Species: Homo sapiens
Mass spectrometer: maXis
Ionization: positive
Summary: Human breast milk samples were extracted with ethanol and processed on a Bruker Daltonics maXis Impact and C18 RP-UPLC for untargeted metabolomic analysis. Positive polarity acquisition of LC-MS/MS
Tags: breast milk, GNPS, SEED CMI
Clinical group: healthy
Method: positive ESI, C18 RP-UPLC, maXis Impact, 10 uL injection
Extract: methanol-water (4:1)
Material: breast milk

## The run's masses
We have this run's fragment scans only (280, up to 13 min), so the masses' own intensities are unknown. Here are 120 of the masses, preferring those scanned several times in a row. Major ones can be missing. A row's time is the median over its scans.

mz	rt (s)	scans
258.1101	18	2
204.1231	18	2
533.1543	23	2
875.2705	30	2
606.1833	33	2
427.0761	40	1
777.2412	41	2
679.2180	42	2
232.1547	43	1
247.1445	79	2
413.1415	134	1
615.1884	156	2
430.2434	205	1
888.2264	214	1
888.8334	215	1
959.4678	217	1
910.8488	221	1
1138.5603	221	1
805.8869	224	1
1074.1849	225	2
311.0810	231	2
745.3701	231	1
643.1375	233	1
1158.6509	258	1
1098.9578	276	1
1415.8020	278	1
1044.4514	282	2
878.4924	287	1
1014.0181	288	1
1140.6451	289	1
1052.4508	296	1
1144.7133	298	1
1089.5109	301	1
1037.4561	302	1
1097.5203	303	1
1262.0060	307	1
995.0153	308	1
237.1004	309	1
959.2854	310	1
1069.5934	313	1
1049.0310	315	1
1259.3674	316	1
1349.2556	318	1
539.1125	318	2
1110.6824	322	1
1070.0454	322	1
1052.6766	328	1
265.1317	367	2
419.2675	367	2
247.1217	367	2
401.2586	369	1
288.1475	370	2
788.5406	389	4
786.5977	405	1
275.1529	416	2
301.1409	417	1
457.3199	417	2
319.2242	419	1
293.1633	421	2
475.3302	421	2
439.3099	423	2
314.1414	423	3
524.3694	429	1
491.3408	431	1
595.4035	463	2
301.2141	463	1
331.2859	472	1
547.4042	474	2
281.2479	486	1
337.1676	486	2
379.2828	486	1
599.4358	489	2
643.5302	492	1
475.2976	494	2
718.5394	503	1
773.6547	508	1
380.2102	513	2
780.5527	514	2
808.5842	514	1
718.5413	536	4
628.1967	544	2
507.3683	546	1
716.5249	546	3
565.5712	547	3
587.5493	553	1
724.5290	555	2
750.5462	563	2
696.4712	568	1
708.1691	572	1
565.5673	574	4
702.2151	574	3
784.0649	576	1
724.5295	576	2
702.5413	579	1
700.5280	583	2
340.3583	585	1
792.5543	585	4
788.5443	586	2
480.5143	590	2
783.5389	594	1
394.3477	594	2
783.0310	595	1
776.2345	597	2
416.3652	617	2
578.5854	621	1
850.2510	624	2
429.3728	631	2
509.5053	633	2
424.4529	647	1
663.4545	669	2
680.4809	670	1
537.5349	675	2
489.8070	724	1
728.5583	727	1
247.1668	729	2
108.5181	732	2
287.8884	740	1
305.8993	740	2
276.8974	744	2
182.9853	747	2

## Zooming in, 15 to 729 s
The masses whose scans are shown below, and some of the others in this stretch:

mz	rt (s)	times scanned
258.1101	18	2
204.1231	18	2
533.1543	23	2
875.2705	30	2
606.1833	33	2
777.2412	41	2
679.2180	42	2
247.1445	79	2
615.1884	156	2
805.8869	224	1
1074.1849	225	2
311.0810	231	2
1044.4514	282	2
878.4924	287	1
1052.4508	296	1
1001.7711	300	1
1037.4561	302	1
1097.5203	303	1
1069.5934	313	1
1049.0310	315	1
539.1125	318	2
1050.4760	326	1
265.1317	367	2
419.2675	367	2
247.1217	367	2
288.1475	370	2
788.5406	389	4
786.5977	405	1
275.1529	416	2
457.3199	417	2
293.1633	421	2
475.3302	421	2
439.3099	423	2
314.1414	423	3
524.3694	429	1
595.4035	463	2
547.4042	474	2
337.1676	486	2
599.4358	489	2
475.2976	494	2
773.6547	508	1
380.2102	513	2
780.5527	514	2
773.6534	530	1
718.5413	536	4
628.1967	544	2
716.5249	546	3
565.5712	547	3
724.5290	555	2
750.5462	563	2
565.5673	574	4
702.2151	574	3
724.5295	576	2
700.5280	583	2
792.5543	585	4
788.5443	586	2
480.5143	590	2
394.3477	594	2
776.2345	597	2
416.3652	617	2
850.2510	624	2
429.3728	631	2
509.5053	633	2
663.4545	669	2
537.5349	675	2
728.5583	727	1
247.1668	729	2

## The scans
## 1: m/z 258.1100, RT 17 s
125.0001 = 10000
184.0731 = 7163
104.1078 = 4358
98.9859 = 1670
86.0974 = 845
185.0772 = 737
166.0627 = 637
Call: C8H20NO6P, seen as [M+H]+. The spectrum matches Glycero-3-phosphocholine, C[N+](C)(C)CCOP(=O)([O-])OCC(O)CO (MSI level 2). Isomers are not excluded.
Peaks:
m/z 104.1078 C5H14NO+ choline
m/z 125.0001 C2H6O4P+ loss of C6H15NO2
m/z 166.0627 C5H13NO3P+ loss of C3H8O3
m/z 184.0731 C5H15NO4P+ phosphocholine head group

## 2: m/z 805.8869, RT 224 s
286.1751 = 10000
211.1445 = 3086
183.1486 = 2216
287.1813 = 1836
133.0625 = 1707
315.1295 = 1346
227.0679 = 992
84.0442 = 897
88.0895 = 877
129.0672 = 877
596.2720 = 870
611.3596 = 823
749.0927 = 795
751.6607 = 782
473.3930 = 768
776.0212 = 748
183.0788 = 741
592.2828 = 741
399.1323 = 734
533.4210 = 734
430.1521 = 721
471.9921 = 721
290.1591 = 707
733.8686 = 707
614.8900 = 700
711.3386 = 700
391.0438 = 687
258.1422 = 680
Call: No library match. Formula: undetermined. By mass alone: 84.0442 C4H6NO+.

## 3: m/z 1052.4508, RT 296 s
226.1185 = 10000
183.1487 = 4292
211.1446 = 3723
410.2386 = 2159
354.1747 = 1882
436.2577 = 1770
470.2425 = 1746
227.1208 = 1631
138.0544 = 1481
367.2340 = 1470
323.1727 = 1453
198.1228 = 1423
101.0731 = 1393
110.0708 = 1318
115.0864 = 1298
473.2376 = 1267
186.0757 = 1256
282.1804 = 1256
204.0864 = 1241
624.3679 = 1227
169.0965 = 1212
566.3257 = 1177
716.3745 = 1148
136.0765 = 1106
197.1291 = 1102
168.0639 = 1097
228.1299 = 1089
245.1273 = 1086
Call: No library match. Formula: undetermined. By mass alone: 136.0765 C8H10NO+, 115.0864 C5H11N2O+, 110.0708 C5H8N3+.

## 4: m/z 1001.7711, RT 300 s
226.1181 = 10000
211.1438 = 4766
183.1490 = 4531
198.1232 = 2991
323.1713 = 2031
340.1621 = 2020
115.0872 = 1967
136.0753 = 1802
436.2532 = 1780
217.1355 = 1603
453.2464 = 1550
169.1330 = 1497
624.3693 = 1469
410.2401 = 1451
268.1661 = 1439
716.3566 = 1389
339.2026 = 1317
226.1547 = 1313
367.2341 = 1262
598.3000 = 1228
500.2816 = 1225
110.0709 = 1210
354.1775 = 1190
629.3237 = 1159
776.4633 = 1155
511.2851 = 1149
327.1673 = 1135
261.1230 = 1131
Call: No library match. Formula: undetermined. By mass alone: 115.0872 C5H11N2O+, 110.0709 C5H8N3+.

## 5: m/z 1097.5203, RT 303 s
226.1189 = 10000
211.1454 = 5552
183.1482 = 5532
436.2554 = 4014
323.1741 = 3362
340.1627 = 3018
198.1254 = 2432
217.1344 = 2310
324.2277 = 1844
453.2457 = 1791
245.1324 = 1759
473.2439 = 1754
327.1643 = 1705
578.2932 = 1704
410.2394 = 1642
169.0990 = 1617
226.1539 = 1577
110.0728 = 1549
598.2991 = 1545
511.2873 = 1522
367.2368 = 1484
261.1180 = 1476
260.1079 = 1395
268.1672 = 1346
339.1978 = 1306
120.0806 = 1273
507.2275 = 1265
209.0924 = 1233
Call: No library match. Formula: undetermined. By mass alone: 120.0806 C8H10N+.

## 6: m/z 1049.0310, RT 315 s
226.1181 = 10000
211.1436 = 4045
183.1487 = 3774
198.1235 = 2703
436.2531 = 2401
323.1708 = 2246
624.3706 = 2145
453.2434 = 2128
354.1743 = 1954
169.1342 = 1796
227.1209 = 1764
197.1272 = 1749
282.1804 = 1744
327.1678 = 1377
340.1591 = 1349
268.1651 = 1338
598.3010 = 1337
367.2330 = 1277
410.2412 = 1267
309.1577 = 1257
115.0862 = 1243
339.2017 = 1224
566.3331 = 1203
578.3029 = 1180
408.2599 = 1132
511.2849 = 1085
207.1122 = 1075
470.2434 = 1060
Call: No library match. Formula: undetermined. By mass alone: 169.1342 C9H17N2O+, 115.0862 C5H11N2O+.

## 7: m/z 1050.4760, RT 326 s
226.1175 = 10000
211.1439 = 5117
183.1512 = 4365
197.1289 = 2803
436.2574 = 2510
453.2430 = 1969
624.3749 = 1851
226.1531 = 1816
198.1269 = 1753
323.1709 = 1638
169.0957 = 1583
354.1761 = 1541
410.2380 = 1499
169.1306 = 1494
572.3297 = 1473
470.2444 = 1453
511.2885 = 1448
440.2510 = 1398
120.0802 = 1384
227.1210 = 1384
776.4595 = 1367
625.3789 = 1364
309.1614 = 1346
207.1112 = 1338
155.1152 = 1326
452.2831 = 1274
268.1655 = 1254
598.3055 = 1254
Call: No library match. Formula: undetermined. By mass alone: 120.0802 C8H10N+.

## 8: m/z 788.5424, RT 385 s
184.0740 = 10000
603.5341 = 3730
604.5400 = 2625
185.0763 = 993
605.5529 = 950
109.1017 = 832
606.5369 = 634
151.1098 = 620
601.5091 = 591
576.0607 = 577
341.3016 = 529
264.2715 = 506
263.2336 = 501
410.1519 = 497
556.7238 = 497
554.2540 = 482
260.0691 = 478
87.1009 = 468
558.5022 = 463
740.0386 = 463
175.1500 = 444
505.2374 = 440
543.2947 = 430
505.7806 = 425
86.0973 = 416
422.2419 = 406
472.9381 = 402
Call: PS 36:2, C42H78NO10P, [M+H]+; phosphatidylserine by its class-specific fragments. Sum composition; the individual chains are not resolved.
Peaks:
m/z 109.1017 C8H13+
m/z 260.0691 C10H15NO5P+
m/z 603.5341 C39H71O4+ loss of C3H8NO6P
m/z 604.5400 C35H75NO4P+ loss of C7H4O6
m/z 605.5529 C39H73O4+ loss of C3H6NO6P

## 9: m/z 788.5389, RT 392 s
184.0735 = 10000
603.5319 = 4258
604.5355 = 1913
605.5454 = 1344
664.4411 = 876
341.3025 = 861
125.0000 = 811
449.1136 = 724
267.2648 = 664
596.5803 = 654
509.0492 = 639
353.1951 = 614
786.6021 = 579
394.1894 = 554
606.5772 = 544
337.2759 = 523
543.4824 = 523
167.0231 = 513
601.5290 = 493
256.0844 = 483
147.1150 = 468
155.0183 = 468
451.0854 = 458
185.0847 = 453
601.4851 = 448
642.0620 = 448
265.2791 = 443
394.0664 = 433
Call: phosphatidylserine; PS 36:2; C42H78NO10P; [M+H]+. Only the total of carbons and double bonds is known.
Peaks:
m/z 353.1951 C19H29O6+
m/z 601.5290 C36H74O4P+ loss of C6H5NO6
m/z 603.5319 C39H71O4+ loss of C3H8NO6P

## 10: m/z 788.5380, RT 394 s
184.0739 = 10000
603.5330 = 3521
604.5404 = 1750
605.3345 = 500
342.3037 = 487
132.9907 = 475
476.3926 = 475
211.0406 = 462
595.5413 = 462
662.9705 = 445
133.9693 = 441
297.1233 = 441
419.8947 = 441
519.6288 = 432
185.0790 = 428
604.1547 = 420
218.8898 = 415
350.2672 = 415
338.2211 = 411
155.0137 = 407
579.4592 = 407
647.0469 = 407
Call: Likely formula C42H78NO10P ([M+H]+, ion C42H79NO10P+). Estimated probability 0.93. Likely class: Glycerophospholipids.
Peaks:
m/z 184.0739 C5H15NO4P+
m/z 350.2672 C21H36NO3+
m/z 476.3926 C26H54NO6+
m/z 579.4592 C35H63O6+
m/z 603.5330 C39H71O4+ loss of C3H8NO6P
m/z 604.5404 C35H75NO4P+ loss of C7H4O6

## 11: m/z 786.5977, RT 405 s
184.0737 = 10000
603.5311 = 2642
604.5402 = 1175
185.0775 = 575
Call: Level 3: PC 36:2 | C44H84NO8P | [M+H]+.
Peaks:
m/z 184.0737 C5H15NO4P+
m/z 604.5402 C35H75NO4P+ loss of C9H10O4

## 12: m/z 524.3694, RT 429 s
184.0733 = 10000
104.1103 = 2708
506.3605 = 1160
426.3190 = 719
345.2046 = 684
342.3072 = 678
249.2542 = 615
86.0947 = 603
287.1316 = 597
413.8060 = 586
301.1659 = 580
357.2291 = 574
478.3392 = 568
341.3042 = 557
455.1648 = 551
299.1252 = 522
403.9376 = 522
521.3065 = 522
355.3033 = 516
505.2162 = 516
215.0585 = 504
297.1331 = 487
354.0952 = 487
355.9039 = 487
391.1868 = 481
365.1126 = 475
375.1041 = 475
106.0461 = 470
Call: The ion is C26H55NO7P+. Estimated probability 0.99.
Peaks:
m/z 184.0733 C5H15NO4P+
m/z 299.1252 C11H24O7P+
m/z 341.3042 C21H41O3+ loss of C5H14NO4P
m/z 345.2046 C14H34O7P+ loss of C12H21N
m/z 506.3605 C26H53NO6P+ loss of H2O

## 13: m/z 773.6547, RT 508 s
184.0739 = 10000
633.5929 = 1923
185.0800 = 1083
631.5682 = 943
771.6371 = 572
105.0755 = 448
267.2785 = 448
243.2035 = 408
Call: Lipid: SM 39:1;O2 (C44H89N2O6P, [M+H]+). Sum composition; the individual chains are not resolved.
Peaks:
m/z 184.0739 C5H15NO4P+
m/z 267.2785 C17H35N2+

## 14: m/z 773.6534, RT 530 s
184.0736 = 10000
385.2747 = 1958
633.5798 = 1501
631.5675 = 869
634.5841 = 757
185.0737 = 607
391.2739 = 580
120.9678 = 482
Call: Level 3: SM 39:1;O2 | C44H89N2O6P | [M+H]+.
Peaks:
m/z 120.9678 C2H2O4P+
m/z 184.0736 C5H15NO4P+

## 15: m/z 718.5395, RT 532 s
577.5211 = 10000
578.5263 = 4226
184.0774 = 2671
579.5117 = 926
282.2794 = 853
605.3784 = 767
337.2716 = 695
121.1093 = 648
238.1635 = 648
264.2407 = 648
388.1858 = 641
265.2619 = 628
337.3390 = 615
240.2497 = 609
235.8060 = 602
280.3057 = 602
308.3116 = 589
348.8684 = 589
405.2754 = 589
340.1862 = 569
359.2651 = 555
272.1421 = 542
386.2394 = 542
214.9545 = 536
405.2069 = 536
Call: The ion is C39H77NO8P+. Estimated probability 1.00.
Peaks:
m/z 282.2794 C18H36NO+
m/z 405.2754 C21H42O5P+
m/z 577.5211 C37H69O4+ loss of C2H8NO4P
m/z 579.5117 C33H72O5P+ loss of C6H5NO3

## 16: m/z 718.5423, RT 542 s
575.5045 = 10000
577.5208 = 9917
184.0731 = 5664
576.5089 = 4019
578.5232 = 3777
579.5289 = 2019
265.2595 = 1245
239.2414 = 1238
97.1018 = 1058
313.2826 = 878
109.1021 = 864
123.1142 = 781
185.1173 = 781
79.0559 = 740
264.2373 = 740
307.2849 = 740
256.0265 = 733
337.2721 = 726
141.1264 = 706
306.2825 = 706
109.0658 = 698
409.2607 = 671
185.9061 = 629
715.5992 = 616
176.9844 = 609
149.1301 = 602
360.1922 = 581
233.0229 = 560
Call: The ion is C39H77NO8P+. Estimated probability 0.99. Likely class: Glycerophospholipids.
Peaks:
m/z 97.1018 C7H13+
m/z 109.1021 C8H13+
m/z 141.1264 C9H17O+
m/z 184.0731 C5H15NO4P+
m/z 185.1173 C10H17O3+
m/z 337.2721 C21H37O3+
m/z 360.1922 C17H31NO5P+
m/z 575.5045 C37H67O4+
m/z 577.5208 C37H69O4+ loss of C2H8NO4P

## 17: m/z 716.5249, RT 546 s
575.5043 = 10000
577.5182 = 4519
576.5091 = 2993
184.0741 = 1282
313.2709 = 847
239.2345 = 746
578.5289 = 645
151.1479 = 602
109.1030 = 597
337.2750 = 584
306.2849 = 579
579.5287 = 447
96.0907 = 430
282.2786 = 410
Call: The ion is C39H75NO8P+. Estimated probability 1.00.
Peaks:
m/z 151.1479 C11H19+
m/z 184.0741 C5H15NO4P+
m/z 282.2786 C18H36NO+
m/z 337.2750 C21H37O3+
m/z 575.5043 C37H67O4+ loss of C2H8NO4P
m/z 577.5182 C37H69O4+ loss of C2H6NO4P

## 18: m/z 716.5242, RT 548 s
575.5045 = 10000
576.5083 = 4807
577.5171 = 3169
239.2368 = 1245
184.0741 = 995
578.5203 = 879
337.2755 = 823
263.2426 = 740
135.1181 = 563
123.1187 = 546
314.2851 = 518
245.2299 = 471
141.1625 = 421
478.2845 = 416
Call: The ion is C39H75NO8P+. Estimated probability 1.00.
Peaks:
m/z 184.0741 C5H15NO4P+
m/z 239.2368 C16H31O+
m/z 314.2851 C22H36N+
m/z 575.5045 C37H67O4+ loss of C2H8NO4P
m/z 577.5171 C37H69O4+ loss of C2H6NO4P

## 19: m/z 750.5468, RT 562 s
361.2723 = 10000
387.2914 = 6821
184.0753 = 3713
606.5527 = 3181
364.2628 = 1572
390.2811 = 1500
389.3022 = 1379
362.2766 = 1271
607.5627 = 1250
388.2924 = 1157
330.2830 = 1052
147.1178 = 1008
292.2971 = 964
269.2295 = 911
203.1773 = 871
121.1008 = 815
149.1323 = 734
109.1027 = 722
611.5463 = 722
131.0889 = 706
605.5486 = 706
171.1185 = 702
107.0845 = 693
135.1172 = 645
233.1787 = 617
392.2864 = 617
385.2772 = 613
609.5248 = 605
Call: The ion is C43H77NO7P+. Estimated probability 0.98.
Peaks:
m/z 107.0845 C8H11+
m/z 121.1008 C9H13+
m/z 135.1172 C10H15+
m/z 149.1323 C11H17+
m/z 184.0753 C12H10NO+
m/z 361.2723 C23H37O3+
m/z 390.2811 C27H36NO+
m/z 605.5486 C39H73O4+ loss of C4H4NO3P
m/z 607.5627 C39H75O4+ loss of C4H2NO3P
m/z 609.5248 C41H69O3+ loss of C2H8NO4P

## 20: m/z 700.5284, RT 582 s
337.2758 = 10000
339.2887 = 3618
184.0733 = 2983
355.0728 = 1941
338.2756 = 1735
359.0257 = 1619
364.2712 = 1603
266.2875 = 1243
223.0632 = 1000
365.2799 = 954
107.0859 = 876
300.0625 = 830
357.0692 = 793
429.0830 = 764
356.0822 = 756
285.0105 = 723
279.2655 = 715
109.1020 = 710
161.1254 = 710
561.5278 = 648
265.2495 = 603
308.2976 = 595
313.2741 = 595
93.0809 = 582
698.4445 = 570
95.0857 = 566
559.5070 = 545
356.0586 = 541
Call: The ion is C39H75NO7P+. Estimated probability 0.92.
Peaks:
m/z 95.0857 C7H11+
m/z 107.0859 C8H11+
m/z 109.1020 C8H13+
m/z 184.0733 C5H15NO4P+
m/z 313.2741 C19H37O3+
m/z 337.2758 C24H35N+•
m/z 339.2887 C21H39O3+
m/z 365.2799 C19H42O4P+
m/z 559.5070 C37H67O3+ loss of C2H8NO4P

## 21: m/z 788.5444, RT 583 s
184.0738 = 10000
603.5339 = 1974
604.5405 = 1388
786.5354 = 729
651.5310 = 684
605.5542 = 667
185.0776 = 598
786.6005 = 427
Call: Likely formula C42H78NO10P ([M+H]+, ion C42H79NO10P+). Estimated probability 0.96. Likely class: Glycerophospholipids.
Peaks:
m/z 184.0738 C5H15NO4P+
m/z 603.5339 C39H71O4+ loss of C3H8NO6P
m/z 604.5405 C35H75NO4P+ loss of C7H4O6
m/z 651.5310 C36H76O7P+ loss of C6H3NO3

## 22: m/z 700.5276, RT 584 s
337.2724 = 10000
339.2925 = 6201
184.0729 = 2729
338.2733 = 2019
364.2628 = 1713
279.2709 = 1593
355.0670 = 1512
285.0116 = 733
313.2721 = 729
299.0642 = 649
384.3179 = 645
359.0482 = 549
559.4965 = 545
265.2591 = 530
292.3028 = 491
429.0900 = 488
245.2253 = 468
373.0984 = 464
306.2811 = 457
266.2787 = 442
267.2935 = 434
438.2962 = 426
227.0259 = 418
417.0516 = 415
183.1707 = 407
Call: The ion is C39H75NO7P+. Estimated probability 0.99.
Peaks:
m/z 184.0729 C5H15NO4P+
m/z 245.2253 C18H29+
m/z 313.2721 C19H37O3+
m/z 337.2724 C21H37O3+
m/z 339.2925 C24H37N+•
m/z 438.2962 C21H45NO6P+

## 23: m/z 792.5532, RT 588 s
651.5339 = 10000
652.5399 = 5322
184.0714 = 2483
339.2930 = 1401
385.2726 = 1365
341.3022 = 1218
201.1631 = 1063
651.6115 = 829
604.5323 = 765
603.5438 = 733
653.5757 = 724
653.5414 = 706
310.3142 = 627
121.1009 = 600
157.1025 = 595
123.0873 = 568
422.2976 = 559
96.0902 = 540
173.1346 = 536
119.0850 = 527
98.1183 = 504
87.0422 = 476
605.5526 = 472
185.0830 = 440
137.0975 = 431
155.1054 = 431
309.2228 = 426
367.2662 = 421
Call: The ion is C45H79NO8P+. Estimated probability 1.00.
Peaks:
m/z 119.0850 C9H11+
m/z 121.1009 C9H13+
m/z 201.1631 C15H21+
m/z 309.2228 C22H29O+
m/z 339.2930 C24H37N+•
m/z 604.5323 C38H70NO4+ loss of C7H9O4P
m/z 651.5339 C43H71O4+ loss of C2H8NO4P

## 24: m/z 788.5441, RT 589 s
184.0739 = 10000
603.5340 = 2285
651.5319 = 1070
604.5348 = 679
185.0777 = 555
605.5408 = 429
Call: Likely formula C42H78NO10P ([M+H]+, ion C42H79NO10P+). Estimated probability 0.97. Likely class: Glycerophospholipids.
Peaks:
m/z 184.0739 C5H15NO4P+
m/z 603.5340 C39H71O4+ loss of C3H8NO6P
m/z 651.5319 C36H76O7P+ loss of C6H3NO3

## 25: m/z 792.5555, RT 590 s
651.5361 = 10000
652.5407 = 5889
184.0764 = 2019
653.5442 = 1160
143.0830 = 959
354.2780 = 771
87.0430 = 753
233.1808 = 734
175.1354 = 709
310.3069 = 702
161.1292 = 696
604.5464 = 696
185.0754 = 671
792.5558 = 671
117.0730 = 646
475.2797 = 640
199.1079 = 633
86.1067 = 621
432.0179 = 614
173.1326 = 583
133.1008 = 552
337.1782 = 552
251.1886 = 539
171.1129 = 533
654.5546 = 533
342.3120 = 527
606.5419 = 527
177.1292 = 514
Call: The ion is C45H79NO8P+. Estimated probability 0.99. Likely class: Glycerophospholipids.
Peaks:
m/z 133.1008 C10H13+
m/z 173.1326 C13H17+
m/z 184.0764 C12H10NO+
m/z 475.2797 C24H44O7P+
m/z 604.5464 C42H70NO+ loss of C3H9O7P
m/z 651.5361 C43H71O4+ loss of C2H8NO4P
m/z 652.5407 C39H75NO4P+ loss of C6H4O4
m/z 792.5558 C45H79NO8P+ (precursor)

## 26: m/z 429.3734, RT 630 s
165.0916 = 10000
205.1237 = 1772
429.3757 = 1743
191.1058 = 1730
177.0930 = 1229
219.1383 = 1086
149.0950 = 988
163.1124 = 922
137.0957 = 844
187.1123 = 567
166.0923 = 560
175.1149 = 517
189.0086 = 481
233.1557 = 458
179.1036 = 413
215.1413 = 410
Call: The ion is C29H49O2+. Estimated probability 0.98.
Peaks:
m/z 137.0957 C9H13O+
m/z 163.1124 C11H15O+
m/z 165.0916 C10H13O2+
m/z 187.1123 C13H15O+
m/z 191.1058 C12H15O2+
m/z 219.1383 C14H19O2+
m/z 429.3757 C29H49O2+ (precursor)

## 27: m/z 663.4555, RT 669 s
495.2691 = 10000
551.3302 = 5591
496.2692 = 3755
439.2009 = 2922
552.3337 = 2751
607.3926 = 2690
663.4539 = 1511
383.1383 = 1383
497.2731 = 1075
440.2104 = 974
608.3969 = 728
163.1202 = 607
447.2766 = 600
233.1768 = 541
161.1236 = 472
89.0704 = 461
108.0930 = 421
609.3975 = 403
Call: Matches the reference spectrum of Tris(2,4-di-tert-butylphenyl)phosphate. Formula C42H63O4P, ion [M+H]+, structure CC(C)(C)c1ccc(OP(=O)(Oc2ccc(C(C)(C)C)cc2C(C)(C)C)Oc2ccc(C(C)(C)C)cc2C(C)(C)C)c(C(C)(C)C)c1.
Peaks:
m/z 439.2009 C26H32O4P+
m/z 551.3302 C34H48O4P+ loss of C8H16
m/z 607.3926 C38H56O4P+ loss of C4H8
m/z 663.4539 C42H64O4P+ (precursor)

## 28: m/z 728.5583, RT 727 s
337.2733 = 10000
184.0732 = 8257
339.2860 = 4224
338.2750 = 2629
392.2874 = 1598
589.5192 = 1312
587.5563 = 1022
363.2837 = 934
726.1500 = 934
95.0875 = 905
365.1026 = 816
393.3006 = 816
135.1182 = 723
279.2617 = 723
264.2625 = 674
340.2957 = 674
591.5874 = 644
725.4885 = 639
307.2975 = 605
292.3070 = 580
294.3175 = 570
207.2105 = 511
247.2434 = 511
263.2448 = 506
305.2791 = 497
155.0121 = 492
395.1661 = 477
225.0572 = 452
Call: The ion is C41H79NO7P+. Estimated probability 1.00.
Peaks:
m/z 184.0732 C5H15NO4P+
m/z 207.2105 C15H27+
m/z 337.2733 C21H37O3+
m/z 393.3006 C24H41O4+
m/z 589.5192 C38H69O4+ loss of C3H10NO3P

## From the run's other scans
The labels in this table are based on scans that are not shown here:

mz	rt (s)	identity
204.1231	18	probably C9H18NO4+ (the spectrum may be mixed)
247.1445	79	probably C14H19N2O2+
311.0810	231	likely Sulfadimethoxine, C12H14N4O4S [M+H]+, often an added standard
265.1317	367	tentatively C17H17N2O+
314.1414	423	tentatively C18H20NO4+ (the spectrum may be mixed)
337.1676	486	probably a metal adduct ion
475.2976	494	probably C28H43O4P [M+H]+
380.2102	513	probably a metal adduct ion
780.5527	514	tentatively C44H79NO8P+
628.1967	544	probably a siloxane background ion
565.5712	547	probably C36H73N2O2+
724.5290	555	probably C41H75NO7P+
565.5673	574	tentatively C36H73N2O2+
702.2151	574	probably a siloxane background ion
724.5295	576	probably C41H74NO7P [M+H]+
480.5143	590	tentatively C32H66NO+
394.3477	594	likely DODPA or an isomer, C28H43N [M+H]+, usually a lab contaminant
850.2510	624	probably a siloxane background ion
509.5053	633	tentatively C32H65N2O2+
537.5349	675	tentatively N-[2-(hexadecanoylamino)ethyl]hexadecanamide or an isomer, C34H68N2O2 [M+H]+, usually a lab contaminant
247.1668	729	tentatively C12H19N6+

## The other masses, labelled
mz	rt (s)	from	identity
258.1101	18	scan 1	putatively Glycero-3-phosphocholine, C8H20NO6P [M+H]+
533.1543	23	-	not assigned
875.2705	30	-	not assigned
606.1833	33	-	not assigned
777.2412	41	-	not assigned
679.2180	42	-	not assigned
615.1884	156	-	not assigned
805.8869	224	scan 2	not assigned
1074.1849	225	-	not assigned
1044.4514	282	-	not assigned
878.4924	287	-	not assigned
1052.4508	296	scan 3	not assigned
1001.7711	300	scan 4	not assigned
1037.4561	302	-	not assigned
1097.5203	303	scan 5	not assigned
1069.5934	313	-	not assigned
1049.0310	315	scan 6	not assigned
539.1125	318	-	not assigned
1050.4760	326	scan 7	not assigned
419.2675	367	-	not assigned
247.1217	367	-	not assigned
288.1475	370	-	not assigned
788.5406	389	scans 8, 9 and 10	PS 36:2, C42H78NO10P [M+H]+
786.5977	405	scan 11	PC 36:2, C44H84NO8P [M+H]+
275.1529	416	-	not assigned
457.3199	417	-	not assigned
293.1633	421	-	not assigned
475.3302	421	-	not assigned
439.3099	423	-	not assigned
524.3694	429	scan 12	C26H55NO7P+
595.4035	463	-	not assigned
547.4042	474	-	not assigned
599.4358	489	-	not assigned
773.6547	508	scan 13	SM 39:1;O2, C44H89N2O6P [M+H]+
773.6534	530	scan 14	SM 39:1;O2, C44H89N2O6P [M+H]+
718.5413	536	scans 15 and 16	C39H77NO8P+
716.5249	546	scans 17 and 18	C39H75NO8P+
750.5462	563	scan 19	C43H77NO7P+
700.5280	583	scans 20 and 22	C39H75NO7P+
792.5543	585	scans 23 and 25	C45H79NO8P+
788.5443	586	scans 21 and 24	probably C42H78NO10P [M+H]+
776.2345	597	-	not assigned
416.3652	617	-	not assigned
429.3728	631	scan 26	C29H49O2+
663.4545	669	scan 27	putatively Tris(2,4-di-tert-butylphenyl)phosphate, C42H63O4P [M+H]+, usually a lab contaminant
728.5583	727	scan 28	C41H79NO7P+